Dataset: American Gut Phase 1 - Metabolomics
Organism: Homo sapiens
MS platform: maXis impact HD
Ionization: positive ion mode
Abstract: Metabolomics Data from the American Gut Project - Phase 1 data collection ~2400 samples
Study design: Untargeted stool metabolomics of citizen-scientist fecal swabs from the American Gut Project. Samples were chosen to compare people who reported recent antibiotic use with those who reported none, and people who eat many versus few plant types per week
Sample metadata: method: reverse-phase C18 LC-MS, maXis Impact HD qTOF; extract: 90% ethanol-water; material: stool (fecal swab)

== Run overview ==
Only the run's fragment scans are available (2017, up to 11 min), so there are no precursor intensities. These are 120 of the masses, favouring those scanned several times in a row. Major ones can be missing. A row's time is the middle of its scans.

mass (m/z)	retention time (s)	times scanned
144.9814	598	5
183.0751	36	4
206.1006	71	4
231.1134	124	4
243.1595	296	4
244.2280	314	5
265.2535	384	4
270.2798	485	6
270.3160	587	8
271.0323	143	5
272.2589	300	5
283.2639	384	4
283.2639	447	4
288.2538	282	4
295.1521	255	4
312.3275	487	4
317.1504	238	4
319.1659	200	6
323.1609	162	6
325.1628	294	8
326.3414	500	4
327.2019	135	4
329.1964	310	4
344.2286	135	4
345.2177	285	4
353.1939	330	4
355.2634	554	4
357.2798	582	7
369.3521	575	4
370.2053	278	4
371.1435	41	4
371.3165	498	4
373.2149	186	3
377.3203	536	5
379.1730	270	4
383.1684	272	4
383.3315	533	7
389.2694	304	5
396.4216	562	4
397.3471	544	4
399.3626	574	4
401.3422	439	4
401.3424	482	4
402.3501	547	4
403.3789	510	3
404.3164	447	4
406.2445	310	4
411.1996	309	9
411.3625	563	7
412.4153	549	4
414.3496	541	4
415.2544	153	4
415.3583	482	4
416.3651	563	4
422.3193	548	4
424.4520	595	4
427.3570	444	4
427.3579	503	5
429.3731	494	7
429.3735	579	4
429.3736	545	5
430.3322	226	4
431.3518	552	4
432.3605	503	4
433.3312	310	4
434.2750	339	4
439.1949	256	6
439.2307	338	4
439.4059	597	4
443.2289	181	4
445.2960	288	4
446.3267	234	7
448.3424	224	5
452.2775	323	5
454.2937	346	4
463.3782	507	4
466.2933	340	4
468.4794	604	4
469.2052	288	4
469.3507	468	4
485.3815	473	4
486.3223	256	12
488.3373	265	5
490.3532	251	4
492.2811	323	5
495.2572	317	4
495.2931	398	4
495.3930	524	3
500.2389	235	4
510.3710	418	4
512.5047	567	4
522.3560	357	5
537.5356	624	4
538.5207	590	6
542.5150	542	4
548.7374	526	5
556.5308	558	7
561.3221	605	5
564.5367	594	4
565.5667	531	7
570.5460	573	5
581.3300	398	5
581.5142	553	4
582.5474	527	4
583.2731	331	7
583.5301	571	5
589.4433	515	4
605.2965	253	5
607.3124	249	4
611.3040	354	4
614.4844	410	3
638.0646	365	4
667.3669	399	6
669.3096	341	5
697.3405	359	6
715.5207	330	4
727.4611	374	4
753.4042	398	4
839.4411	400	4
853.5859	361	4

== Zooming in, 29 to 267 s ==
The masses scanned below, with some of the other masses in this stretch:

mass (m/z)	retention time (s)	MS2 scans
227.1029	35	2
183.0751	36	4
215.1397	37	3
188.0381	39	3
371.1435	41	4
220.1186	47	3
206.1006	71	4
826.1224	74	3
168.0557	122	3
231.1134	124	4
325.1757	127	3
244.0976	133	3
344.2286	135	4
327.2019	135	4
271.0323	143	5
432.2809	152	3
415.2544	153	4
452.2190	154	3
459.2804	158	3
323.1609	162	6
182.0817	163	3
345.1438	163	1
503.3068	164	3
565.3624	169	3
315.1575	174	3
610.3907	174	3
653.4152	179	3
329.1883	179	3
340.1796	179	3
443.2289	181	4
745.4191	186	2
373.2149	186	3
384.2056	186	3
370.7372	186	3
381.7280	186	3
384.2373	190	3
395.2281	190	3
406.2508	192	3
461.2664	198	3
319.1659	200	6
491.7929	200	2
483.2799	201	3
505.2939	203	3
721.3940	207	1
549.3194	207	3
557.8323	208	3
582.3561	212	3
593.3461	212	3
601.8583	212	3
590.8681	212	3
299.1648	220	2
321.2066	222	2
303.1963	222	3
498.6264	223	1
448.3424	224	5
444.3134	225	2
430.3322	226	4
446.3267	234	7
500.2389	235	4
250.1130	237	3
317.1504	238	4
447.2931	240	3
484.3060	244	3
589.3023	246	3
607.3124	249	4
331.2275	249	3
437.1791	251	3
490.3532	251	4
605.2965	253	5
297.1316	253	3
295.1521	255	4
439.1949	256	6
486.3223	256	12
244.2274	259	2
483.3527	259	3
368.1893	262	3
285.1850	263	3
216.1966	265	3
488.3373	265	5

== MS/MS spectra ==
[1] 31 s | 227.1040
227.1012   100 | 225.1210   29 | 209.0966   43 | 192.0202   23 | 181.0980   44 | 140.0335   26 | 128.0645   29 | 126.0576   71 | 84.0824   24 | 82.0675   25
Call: Tentative composition C10H15N2O4+. A better scan would help confirm this.

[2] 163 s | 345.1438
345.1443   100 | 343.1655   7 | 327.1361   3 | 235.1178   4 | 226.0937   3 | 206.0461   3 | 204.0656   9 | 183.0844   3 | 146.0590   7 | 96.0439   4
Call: No confident formula. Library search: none.

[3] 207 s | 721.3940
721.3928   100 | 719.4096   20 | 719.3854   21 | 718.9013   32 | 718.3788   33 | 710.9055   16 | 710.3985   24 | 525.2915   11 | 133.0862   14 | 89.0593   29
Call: Low-mass fragments fit 133.0862 C6H13O3+, 89.0593 C4H9O2+. No confident formula. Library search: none.

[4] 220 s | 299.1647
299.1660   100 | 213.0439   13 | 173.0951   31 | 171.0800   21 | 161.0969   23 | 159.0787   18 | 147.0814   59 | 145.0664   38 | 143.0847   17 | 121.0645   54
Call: Ion formula C19H23O3+; adduct and structure open.

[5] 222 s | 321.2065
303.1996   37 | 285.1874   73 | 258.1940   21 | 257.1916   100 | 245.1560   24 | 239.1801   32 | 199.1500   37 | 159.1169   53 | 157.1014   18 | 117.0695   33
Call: Ion formula C19H29O4+; adduct and structure open. This ion alone may not settle the call. Estimated probability 0.94.
Peak assignments:
- 117.0695 C9H9+
- 157.1014 C12H13+ loss of C7H16O4
- 159.1169 C12H15+ loss of C7H14O4
- 239.1801 C18H23+
- 257.1916 C18H25O+ loss of CH2O2 + H2O

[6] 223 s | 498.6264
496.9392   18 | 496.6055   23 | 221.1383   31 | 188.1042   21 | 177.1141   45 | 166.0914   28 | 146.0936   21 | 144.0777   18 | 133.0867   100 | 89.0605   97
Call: Low-mass fragments fit 133.0867 C6H13O3+, 89.0605 C4H9O2+. No confident formula. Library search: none.

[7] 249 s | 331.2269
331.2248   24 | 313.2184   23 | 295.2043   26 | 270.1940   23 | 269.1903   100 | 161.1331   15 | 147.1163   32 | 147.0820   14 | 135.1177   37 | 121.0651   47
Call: Ion C21H31O3+, likely [M+H]+ of C21H30O3; structure open. Estimated probability 0.96. Likely class: Steroids and steroid derivatives.
Structure candidates for C21H30O3 [M+H]+, most likely first:
- CC(O)(O)C1CCC2C3CC=C4CC(=O)C=CC4(C)C3CCC21C: 0.05
- CC(O)C1(O)CCC2C3CCC4=CC(=O)C=CC4(C)C3CCC21C (in silico): 0.03
- COc1ccc2c(c1)CCC1C2CCC2(C)C1CCC2(O)C(C)O: 0.03
- something else: 0.89
Peak assignments:
- 121.0651 C8H9O+
- 135.1177 C10H15+ loss of C11H16O3
- 147.1163 C11H15+ loss of C10H16O3
- 161.1331 C12H17+ loss of C9H14O3
- 269.1903 C19H25O+ loss of C2H6O2
- 313.2184 C21H29O2+ loss of H2O
- 331.2248 C21H31O3+ (precursor)

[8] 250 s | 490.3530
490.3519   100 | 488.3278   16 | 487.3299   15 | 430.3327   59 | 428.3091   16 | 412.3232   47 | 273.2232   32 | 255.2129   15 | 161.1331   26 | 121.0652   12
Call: Ion formula C29H48NO5+; adduct and structure open.

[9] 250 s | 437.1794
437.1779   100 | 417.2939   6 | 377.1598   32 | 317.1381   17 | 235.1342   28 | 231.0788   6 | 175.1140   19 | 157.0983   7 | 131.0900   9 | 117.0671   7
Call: Tentative composition C20H30NaO9+.

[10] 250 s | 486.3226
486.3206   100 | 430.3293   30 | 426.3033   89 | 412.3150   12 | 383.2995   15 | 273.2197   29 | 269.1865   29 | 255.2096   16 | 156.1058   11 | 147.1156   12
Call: Tentative composition C29H44NO5+.

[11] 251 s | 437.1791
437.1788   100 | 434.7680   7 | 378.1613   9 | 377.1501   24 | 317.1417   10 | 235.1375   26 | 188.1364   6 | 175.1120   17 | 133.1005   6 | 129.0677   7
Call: Ion formula C20H30NaO9+; adduct and structure open. A better scan would help confirm this.

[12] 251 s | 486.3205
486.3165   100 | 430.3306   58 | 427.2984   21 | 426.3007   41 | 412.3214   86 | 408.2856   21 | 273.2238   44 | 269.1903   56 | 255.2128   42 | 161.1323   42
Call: Precursor loses C2H4O2 to 426.3007, C2H2O3 to 412.3214. Low-mass fragments fit 161.1323 C12H17+. No confident formula. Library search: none.

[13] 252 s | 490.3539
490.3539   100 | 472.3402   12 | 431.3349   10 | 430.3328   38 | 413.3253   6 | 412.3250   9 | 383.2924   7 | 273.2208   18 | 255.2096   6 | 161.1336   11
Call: Ion formula C29H48NO5+; adduct and structure open. A better scan would help confirm this.

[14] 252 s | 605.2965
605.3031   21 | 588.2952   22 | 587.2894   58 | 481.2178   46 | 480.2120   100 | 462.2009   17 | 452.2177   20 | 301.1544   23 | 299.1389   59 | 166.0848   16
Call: Ion C33H41N4O7+, likely [M+H]+ of C33H40N4O7; structure open. Estimated probability 0.95. Likely class: Tetrapyrroles and derivatives.
Peak assignments:
- 299.1389 C17H19N2O3+
- 301.1544 C17H21N2O3+
- 452.2177 C25H30N3O5+ loss of C8H11NO2
- 587.2894 C33H39N4O6+ loss of H2O
- 605.3031 C33H41N4O7+ (precursor)

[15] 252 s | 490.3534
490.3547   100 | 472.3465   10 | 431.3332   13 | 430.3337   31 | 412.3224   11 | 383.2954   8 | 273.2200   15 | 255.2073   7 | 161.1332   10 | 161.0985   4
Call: Ion C29H48NO5+, likely [M+H]+ of C29H47NO5; structure open. A better scan would help confirm this. Estimated probability 0.89.
Peak assignments:
- 161.1332 C12H17+
- 383.2954 C26H39O2+ loss of C3H9NO3
- 412.3224 C27H42NO2+ loss of C2H6O3
- 430.3337 C27H44NO3+ loss of C2H4O2
- 490.3547 C29H48NO5+ (precursor)

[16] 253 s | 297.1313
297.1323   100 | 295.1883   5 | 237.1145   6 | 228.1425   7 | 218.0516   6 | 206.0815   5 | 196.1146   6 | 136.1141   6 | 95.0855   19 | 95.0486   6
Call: Ion formula C13H22NaO6+; adduct and structure open. A better scan would help confirm this.

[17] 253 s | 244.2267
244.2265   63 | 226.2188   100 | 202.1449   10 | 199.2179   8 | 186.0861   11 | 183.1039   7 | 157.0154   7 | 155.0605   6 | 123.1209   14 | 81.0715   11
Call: Ion formula C14H30NO2+; adduct and structure open. A better scan would help confirm this.

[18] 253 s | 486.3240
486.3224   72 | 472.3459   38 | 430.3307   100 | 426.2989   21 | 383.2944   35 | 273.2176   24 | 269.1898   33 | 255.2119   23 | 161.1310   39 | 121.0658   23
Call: Tentative composition C29H44NO5+. A better scan would help confirm this.

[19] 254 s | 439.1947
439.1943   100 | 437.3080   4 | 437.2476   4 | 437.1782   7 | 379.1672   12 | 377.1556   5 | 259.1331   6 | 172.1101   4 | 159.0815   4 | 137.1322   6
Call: Tentative composition C20H32NaO9+. A better scan would help confirm this.

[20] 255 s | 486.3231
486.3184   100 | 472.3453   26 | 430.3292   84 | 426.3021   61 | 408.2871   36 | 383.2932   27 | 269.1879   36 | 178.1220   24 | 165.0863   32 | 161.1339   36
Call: Precursor loses C2H4O2 to 426.3021. No confident formula. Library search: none.

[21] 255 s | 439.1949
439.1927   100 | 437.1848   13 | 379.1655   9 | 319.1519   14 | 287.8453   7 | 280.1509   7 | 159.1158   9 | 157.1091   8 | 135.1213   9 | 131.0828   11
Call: Tentative composition C20H32NaO9+. A better scan would help confirm this.

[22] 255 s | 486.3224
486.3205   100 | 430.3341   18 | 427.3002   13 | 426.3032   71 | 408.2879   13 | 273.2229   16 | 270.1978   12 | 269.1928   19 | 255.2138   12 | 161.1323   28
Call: Tentative composition C29H44NO5+. Estimated probability 0.89.
Structure candidates for C29H43NO5 [M+H]+, most likely first:
- CC(=O)OC12CCC3C4CC=C5CC(O)CCC5(C)C4C(=O)C3C1(C)N1CC(C)CC(O)C1C2C: 0.19
- something else: 0.81
Peak assignments:
- 161.1323 C12H17+
- 270.1978 C19H26O+•
- 273.2229 C19H29O+
- 408.2879 C24H40O5+•
- 426.3032 C27H40NO3+ loss of C2H4O2
- 430.3341 C27H44NO3+ loss of C2O2
- 486.3205 C29H44NO5+ (precursor)

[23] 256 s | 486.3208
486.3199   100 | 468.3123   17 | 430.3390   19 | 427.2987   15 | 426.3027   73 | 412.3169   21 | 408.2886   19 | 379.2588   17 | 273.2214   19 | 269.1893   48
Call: Tentative composition C29H44NO5+. A better scan would help confirm this.

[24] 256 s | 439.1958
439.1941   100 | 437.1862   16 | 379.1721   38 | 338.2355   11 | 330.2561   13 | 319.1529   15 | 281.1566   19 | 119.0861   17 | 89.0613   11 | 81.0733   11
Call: Tentative composition C20H32NaO9+. A better scan would help confirm this.

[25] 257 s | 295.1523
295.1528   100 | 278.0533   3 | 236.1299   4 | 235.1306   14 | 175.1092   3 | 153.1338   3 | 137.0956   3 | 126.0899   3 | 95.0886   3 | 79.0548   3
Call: Precursor loses C2H4O2 to 235.1306. Low-mass fragments fit 79.0548 C6H7+. No confident formula. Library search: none.

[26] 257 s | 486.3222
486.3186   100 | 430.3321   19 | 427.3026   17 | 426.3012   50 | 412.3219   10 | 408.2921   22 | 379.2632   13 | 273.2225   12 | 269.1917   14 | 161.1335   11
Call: Precursor loses C2H4O2 to 426.3012, C2H2O3 to 412.3219. Tentative formulas, best first: C29H44NO5+, score 0.55. Assuming C29H44NO5+: fragment formulas: 430.3321 C27H44NO3+, 426.3012 C27H40NO3+, 412.3219 C27H42NO2+, 408.2921 C27H38NO2+, 379.2632 C26H35O2+, 273.2225 C19H29O+, 269.1917 C19H25O+, 161.1335 C12H17+. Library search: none.

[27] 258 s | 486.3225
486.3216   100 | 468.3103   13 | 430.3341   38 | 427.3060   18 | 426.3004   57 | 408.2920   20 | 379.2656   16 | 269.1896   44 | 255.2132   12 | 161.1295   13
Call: Tentative composition C29H44NO5+. A better scan would help confirm this. Estimated probability 0.88.
Structure candidates for C29H43NO5 [M+H]+, most likely first:
- CC(=O)OC12CCC3C4CC=C5CC(O)CCC5(C)C4C(=O)C3C1(C)N1CC(C)CC(O)C1C2C: 0.15
- something else: 0.85
Peak assignments:
- 269.1896 C19H25O+
- 379.2656 C26H35O2+ loss of C3H9NO3
- 408.2920 C27H38NO2+ loss of C2H6O3
- 426.3004 C27H40NO3+ loss of C2H4O2
- 430.3341 C27H44NO3+ loss of C2O2
- 468.3103 C29H42NO4+ loss of H2O
- 486.3216 C29H44NO5+ (precursor)

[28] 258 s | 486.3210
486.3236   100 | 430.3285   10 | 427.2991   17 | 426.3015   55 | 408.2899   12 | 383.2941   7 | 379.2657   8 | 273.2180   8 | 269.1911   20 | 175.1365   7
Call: Tentative composition C29H44NO5+. A better scan would help confirm this. Estimated probability 0.88.
Structure candidates for C29H43NO5 [M+H]+, most likely first:
- CC(=O)OC12CCC3C4CC=C5CC(O)CCC5(C)C4C(=O)C3C1(C)N1CC(C)CC(O)C1C2C: 0.15
- something else: 0.85
Peak assignments:
- 175.1365 C12H17N+•
- 269.1911 C19H25O+
- 379.2657 C26H35O2+ loss of C3H9NO3
- 383.2941 C26H39O2+ loss of C3H5NO3
- 408.2899 C27H38NO2+ loss of C2H6O3
- 426.3015 C27H40NO3+ loss of C2H4O2
- 486.3236 C29H44NO5+ (precursor)

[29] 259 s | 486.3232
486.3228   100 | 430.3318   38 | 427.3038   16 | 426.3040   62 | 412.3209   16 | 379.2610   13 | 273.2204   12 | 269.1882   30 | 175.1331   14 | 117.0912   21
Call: Tentative composition C29H44NO5+. A better scan would help confirm this.

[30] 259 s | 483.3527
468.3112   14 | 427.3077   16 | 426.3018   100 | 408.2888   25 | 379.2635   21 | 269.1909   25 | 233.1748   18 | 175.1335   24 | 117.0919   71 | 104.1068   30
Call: Tentative composition C24H51O9+.

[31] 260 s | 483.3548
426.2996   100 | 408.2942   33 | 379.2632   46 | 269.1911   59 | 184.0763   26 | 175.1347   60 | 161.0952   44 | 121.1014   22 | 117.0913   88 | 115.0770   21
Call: Ion formula C24H51O9+; adduct and structure open. A better scan would help confirm this. Much of the strong signal is not assigned to this ion.

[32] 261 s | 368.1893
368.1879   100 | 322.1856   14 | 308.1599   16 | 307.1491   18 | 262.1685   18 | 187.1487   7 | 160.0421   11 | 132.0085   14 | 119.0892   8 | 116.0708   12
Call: Ion formula C19H30NO4S+; adduct and structure open. A better scan would help confirm this.

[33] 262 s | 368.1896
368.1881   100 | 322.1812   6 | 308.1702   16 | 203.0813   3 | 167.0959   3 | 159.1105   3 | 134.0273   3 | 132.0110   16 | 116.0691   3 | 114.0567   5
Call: Ion formula C19H30NO4S+; adduct and structure open. A better scan would help confirm this.

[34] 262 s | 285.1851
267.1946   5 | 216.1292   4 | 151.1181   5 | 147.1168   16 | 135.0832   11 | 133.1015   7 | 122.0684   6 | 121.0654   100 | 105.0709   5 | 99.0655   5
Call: [M+H]+ of C19H24O2; probably Androsta-1,4-Dien-3,17-Dione, CC12C=CC(=O)C=C1CCC1C2CCC2(C)C(=O)CCC12 or a near isomer. Estimated probability 0.89.
Structure candidates, most likely first:
- Androsta-1,4-Dien-3,17-Dione, CC12C=CC(=O)C=C1CCC1C2CCC2(C)C(=O)CCC12 as [M+H]+: 0.35
- CC12C=CC(=O)C=C1CCC1C2CCC2(C)C(O)CCC12O as [M+H-H2O]+: 0.08
- CC12CCC3C(CCC4=CC(=O)C=CC43C)C1CC(=O)C2 as [M+H]+: 0.06
- CC12C=CC(=O)C=C1CCC1C2CCC2(C)C(O)CC(O)C12 as [M+H-H2O]+ (in silico): 0.05
- CC12C=CC(=O)C=C1CCC1C2CCC2(C)C(O)=CCC12 as [M+H]+: 0.05
- something else: 0.41
Peak assignments:
- 105.0709 C8H9+ loss of C11H16O2
- 121.0654 C8H9O+ loss of C11H16O
- 133.1015 C10H13+ loss of C9H12O2
- 147.1168 C11H15+ loss of C8H10O2

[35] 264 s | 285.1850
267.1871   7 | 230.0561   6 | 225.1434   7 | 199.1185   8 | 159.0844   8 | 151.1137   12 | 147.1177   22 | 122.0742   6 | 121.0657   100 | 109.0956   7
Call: Tentatively Androsta-1,4-Dien-3,17-Dione, CC12C=CC(=O)C=C1CCC1C2CCC2(C)C(=O)CCC12 or a related isomer (C19H24O2, [M+H]+). Estimated probability 0.67.
Structure candidates, most likely first:
- Androsta-1,4-Dien-3,17-Dione, CC12C=CC(=O)C=C1CCC1C2CCC2(C)C(=O)CCC12 as [M+H]+: 0.38
- CC12C=CC(=O)C=C1CCC1C2CCC2(C)C(O)CCC12O as [M+H-H2O]+: 0.09
- CC12CCC3C(CCC4=CC(=O)C=CC43C)C1CC(=O)C2 as [M+H]+: 0.05
- something else: 0.48
Peak assignments:
- 121.0657 C8H9O+ loss of C11H16O
- 147.1177 C11H15+ loss of C8H10O2

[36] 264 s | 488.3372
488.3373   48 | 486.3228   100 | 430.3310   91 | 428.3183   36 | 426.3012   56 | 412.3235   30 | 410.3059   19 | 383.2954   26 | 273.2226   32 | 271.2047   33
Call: Tentative composition C29H46NO5+. A better scan would help confirm this. Estimated probability 0.88.
Peak assignments:
- 273.2226 C19H29O+
- 383.2954 C26H39O2+ loss of C3H7NO3
- 410.3059 C27H40NO2+ loss of C2H6O3
- 412.3235 C27H42NO2+ loss of C2H4O3
- 426.3012 C27H40NO3+ loss of C2H6O2
- 428.3183 C27H42NO3+ loss of C2H4O2
- 430.3310 C27H44NO3+ loss of C2H2O2
- 488.3373 C29H46NO5+ (precursor)

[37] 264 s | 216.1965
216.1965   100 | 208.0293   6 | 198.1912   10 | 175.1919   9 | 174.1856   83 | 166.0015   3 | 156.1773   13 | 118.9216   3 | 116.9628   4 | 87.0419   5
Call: Ion C12H26NO2+, likely [M+H]+ of C12H25NO2; structure open. A better scan would help confirm this. Estimated probability 0.89.
Structure candidates for C12H25NO2 [M+H]+, most likely first:
- CC(=O)NCCCCCCCCCCO (in silico): 0.13
- CCCCCCCCN(CCO)C(C)=O (in silico): 0.05
- something else: 0.82
Peak assignments:
- 174.1856 C10H24NO+ loss of C2H2O
- 216.1965 C12H26NO2+ (precursor)

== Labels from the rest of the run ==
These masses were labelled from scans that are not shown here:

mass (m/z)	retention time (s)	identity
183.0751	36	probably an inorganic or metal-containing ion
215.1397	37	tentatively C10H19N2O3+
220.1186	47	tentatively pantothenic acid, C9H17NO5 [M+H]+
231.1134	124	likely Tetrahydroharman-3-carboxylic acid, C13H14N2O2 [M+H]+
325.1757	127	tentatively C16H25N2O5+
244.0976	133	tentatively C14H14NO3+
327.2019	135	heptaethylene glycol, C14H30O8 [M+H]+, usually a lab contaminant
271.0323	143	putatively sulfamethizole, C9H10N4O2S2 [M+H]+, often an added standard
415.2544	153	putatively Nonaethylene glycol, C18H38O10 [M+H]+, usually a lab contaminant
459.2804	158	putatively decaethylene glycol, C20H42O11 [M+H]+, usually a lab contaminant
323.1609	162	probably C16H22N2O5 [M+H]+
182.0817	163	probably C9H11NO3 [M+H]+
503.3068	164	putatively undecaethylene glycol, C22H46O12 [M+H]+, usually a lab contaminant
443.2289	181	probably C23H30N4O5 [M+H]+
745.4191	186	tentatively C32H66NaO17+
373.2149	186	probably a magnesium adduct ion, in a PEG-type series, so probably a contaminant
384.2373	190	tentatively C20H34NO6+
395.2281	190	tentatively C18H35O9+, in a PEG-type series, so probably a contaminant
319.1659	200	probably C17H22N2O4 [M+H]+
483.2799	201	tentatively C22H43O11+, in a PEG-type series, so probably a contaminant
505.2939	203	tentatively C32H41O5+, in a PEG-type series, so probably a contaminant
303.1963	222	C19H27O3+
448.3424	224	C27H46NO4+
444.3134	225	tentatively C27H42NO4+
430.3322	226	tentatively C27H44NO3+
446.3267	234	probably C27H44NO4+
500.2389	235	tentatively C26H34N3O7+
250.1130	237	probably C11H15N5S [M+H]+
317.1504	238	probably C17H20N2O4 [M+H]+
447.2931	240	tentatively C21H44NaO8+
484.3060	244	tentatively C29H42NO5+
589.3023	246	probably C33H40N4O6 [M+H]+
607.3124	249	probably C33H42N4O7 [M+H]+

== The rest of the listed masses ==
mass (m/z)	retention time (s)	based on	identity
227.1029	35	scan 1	tentatively C10H15N2O4+
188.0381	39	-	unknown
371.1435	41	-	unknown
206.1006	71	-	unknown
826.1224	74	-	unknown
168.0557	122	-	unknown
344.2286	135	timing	probably [M+NH4]+ of the molecule that gives 327.2019 (heptaethylene glycol), usually a lab contaminant
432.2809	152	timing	probably [M+NH4]+ of the molecule that gives 415.2544 (putatively Nonaethylene glycol), usually a lab contaminant
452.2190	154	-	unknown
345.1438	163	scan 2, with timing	probably [M+Na]+ of the molecule that gives 323.1609 (C16H22N2O5)
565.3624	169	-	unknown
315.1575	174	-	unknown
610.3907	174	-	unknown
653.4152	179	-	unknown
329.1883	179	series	likely an ethoxylated polymer, in a series with steps of C2H4O
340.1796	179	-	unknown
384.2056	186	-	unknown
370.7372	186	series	likely an ethoxylated polymer, in a series with steps of C2H4O
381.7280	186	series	likely an ethoxylated polymer, in a series with steps of C2H4O
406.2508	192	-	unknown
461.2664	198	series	likely an ethoxylated polymer, in a series with steps of C2H4O
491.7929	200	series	likely an ethoxylated polymer, in a series with steps of C2H4O
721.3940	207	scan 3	unknown
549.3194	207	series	likely an ethoxylated polymer, in a series with steps of C2H4O
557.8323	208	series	likely an ethoxylated polymer, in a series with steps of C2H4O
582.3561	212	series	likely an ethoxylated polymer, in a series with steps of C2H4O
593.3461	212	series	likely an ethoxylated polymer, in a series with steps of C2H4O
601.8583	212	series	likely an ethoxylated polymer, in a series with steps of C2H4O
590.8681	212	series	likely an ethoxylated polymer, in a series with steps of C2H4O
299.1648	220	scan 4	probably C19H23O3+
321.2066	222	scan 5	probably C19H29O4+
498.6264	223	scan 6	unknown
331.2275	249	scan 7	probably C21H30O3 [M+H]+
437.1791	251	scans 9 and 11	tentatively C20H30NaO9+
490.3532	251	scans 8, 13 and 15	probably C29H47NO5 [M+H]+
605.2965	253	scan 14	probably C33H40N4O7 [M+H]+
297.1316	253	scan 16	probably C13H22NaO6+
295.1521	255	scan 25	unknown
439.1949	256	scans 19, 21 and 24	tentatively C20H32NaO9+
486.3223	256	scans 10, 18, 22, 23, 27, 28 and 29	tentatively C29H44NO5+
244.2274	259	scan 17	probably C14H30NO2+
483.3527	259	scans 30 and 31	tentatively C24H51O9+
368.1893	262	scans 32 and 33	probably C19H30NO4S+
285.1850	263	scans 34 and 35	likely Androsta-1,4-Dien-3,17-Dione or an isomer, C19H24O2 [M+H]+
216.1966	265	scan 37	probably C12H25NO2 [M+H]+
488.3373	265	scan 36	tentatively C29H46NO5+

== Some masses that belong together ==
- At 135 s, 2 masses probably come from one molecule, heptaethylene glycol (C14H30O8), usually a lab contaminant: 327.2019 [M+H]+ and 344.2286 [M+NH4]+.
- At 153 s, 2 masses probably come from one molecule, putatively Nonaethylene glycol (C18H38O10), usually a lab contaminant: 415.2544 [M+H]+ and 432.2809 [M+NH4]+.
- At 162 s, 2 masses probably come from one molecule, C16H22N2O5: 323.1609 [M+H]+ and 345.1438 [M+Na]+.